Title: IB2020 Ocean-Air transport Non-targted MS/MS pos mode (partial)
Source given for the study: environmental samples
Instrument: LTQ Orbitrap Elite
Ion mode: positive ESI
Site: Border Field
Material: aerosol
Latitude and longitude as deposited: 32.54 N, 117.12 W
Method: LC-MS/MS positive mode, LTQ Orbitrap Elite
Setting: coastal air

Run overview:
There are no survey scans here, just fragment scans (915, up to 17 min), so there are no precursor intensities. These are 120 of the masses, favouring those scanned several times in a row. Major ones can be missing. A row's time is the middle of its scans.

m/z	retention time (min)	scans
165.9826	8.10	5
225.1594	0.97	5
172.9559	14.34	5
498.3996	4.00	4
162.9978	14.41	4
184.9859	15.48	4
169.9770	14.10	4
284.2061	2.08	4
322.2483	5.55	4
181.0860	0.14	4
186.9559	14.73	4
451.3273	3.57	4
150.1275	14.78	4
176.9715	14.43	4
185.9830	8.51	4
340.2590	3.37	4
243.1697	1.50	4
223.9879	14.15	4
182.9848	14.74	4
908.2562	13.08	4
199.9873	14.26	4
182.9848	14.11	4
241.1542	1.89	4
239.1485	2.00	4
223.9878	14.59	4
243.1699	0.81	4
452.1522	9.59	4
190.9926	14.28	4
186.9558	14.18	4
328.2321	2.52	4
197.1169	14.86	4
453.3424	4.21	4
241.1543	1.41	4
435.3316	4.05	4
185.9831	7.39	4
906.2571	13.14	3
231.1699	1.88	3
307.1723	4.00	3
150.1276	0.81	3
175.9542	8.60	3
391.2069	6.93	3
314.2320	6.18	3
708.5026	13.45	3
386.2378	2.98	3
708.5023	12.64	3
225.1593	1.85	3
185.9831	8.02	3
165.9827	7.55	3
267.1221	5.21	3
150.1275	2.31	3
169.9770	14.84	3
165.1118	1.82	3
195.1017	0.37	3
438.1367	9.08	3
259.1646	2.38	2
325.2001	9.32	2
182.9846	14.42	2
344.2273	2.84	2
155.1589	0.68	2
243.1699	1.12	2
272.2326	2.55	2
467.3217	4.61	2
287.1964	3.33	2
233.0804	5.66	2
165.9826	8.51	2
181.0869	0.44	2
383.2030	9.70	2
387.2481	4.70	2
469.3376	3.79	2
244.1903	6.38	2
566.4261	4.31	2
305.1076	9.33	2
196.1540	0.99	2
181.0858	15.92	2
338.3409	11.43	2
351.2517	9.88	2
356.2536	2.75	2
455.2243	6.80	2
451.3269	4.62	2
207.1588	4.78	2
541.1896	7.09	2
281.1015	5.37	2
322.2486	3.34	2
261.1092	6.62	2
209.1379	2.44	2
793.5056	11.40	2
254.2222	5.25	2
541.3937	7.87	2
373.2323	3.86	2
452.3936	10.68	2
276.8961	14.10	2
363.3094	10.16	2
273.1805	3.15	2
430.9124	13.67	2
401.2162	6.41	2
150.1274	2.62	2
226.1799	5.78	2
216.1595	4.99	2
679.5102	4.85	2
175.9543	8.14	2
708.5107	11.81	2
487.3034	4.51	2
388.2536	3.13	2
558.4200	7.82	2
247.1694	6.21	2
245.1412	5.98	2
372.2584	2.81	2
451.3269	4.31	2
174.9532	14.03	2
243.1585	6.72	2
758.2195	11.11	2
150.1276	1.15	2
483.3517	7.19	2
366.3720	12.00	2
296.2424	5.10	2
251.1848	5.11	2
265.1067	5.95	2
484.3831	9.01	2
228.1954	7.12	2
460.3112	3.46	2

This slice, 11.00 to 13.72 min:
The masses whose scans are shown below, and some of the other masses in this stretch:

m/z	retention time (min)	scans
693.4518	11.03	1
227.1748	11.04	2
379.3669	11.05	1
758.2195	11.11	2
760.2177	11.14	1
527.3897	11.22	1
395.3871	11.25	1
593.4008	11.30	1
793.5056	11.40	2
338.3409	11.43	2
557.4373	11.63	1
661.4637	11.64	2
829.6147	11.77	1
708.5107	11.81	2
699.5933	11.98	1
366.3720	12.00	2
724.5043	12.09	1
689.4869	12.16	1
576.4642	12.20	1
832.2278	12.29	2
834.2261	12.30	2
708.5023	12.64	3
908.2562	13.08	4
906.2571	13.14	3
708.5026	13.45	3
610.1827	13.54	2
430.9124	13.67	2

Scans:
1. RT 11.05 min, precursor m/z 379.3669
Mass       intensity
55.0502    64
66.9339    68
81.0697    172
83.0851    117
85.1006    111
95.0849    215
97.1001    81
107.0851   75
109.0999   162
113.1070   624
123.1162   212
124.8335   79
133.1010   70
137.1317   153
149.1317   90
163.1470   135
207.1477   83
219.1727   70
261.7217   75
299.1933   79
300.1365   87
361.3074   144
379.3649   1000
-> Best ion formula, uncertain: C24H47N2O+.
Fragment ions: m/z 379.3649 C24H47N2O+ (precursor); m/z 163.1470 C12H19+; m/z 149.1317 C11H17+; m/z 137.1317 C10H17+; m/z 133.1010 C10H13+; m/z 123.1162 C9H15+; m/z 113.1070 C6H13N2+; m/z 109.0999 C8H13+; m/z 107.0851 C8H11+; m/z 97.1001 C7H13+; m/z 95.0849 C7H11+; m/z 85.1006 C6H13+; m/z 83.0851 C6H11+; m/z 81.0697 C6H9+

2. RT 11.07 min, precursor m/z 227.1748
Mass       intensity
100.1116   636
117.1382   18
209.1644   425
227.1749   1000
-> Ion C12H23N2O2+, likely [M+H]+ of C12H22N2O2; structure open.
Fragment ions: m/z 227.1749 C12H23N2O2+ (precursor); m/z 209.1644 C12H21N2O+ (H2O lost); m/z 100.1116 C6H14N+
Candidates for C12H22N2O2 [M+H]+, with the chance of each: 1,8-diazacyclotetradecane-2,7-dione, O=C1CCCCC(=O)NCCCCCCN1, p=0.38; other, p=0.62

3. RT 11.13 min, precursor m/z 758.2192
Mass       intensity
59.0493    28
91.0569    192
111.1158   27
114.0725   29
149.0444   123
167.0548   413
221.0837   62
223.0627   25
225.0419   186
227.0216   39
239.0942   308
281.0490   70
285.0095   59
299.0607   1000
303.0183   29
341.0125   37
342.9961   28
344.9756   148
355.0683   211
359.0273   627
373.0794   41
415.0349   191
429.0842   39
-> Reads as siloxane background ion.

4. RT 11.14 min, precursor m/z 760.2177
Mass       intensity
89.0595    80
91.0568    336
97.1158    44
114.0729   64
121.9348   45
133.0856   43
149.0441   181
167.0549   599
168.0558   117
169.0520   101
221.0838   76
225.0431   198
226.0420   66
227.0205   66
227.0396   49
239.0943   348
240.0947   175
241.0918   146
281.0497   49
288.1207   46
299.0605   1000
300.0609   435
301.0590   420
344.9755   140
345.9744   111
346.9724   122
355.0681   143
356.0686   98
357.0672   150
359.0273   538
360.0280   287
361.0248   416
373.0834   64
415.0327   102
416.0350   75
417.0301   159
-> Reads as siloxane background ion.

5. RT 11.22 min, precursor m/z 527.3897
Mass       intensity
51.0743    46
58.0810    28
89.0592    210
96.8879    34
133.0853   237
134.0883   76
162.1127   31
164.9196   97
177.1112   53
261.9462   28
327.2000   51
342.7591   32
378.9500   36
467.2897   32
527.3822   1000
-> Small ions: 133.0853 C6H13O3+, 89.0592 C4H9O2+. Commonly read as 133.0853 (polyethylene glycol unit), 89.0592 (polyethylene glycol unit), though other structures fit. No formula scored well. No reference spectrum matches.

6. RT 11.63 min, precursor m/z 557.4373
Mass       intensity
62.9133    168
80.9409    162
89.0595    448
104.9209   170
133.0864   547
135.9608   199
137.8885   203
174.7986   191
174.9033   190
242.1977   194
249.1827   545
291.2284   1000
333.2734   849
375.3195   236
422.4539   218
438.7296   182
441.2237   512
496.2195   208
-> Best ion formula, uncertain: C30H62NaO7+. This ion alone may not settle the call.

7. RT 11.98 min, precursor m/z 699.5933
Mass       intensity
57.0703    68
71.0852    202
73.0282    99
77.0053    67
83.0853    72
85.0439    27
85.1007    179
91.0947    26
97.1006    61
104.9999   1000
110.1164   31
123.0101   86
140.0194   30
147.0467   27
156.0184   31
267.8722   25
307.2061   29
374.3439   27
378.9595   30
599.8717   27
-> Ion C42H83O5S+, likely [M+H]+ of C42H82O5S; structure open. Likely class: Carboxylic acids and derivatives.
Fragment ions: m/z 123.0101 C3H7O3S+; m/z 104.9999 C3H5O2S+; m/z 97.1006 C7H13+; m/z 85.1007 C6H13+; m/z 83.0853 C6H11+; m/z 77.0053 C2H5OS+; m/z 73.0282 C3H5O2+; m/z 71.0852 C5H11+; m/z 57.0703 C4H9+

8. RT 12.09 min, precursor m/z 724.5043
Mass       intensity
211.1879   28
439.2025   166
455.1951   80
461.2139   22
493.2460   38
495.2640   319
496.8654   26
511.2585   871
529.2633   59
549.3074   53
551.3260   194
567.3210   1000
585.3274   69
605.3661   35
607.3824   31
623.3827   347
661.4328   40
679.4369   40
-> Tentative formulas, best first: C44H71NO5P+ 0.16. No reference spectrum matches.

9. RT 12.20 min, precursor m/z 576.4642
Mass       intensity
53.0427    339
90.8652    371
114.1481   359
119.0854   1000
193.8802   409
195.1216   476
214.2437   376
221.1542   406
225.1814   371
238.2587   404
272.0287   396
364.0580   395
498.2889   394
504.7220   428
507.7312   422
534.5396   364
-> Best ion formula, uncertain: C32H66NO5S+. This scan alone may not settle the call.

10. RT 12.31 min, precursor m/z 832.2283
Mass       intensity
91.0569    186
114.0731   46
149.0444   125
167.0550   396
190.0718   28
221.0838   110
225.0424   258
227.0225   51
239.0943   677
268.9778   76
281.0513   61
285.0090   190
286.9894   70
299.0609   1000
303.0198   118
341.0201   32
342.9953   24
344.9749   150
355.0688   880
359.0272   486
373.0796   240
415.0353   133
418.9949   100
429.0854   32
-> Reads as siloxane background ion.

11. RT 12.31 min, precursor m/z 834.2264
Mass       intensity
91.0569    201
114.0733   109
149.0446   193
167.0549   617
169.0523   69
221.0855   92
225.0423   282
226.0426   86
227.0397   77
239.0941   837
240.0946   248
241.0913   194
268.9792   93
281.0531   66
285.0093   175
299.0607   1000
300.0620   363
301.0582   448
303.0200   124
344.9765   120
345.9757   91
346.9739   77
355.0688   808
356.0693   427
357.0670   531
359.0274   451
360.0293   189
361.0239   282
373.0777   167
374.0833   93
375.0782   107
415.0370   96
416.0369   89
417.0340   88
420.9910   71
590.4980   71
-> Reads as siloxane background ion.

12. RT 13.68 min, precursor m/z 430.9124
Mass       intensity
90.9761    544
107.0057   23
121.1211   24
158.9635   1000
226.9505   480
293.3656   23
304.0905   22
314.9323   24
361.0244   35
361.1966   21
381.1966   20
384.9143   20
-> Reads as salt cluster ion.

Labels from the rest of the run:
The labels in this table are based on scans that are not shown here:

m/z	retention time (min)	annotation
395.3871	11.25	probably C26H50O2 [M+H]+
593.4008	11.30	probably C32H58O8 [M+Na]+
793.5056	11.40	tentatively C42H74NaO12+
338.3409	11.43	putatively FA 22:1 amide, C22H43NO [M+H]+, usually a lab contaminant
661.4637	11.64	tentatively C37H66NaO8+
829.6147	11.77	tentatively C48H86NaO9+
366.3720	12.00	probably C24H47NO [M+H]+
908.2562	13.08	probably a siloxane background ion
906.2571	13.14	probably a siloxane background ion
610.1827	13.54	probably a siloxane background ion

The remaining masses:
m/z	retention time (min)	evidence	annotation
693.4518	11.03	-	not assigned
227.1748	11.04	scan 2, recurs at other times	probably C12H22N2O2 [M+H]+ (perhaps background, or a peak's tail)
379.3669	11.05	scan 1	tentatively C24H47N2O+
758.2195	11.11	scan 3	probably a siloxane background ion
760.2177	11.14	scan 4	probably a siloxane background ion
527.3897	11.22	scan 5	not assigned
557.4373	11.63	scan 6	tentatively C30H62NaO7+
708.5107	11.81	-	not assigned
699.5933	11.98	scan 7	probably C42H82O5S [M+H]+
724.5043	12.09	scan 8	not assigned
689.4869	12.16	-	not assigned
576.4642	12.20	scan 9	tentatively C32H66NO5S+
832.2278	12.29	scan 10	probably a siloxane background ion
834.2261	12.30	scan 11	probably a siloxane background ion
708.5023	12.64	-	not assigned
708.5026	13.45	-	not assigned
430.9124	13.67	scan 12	probably a salt cluster ion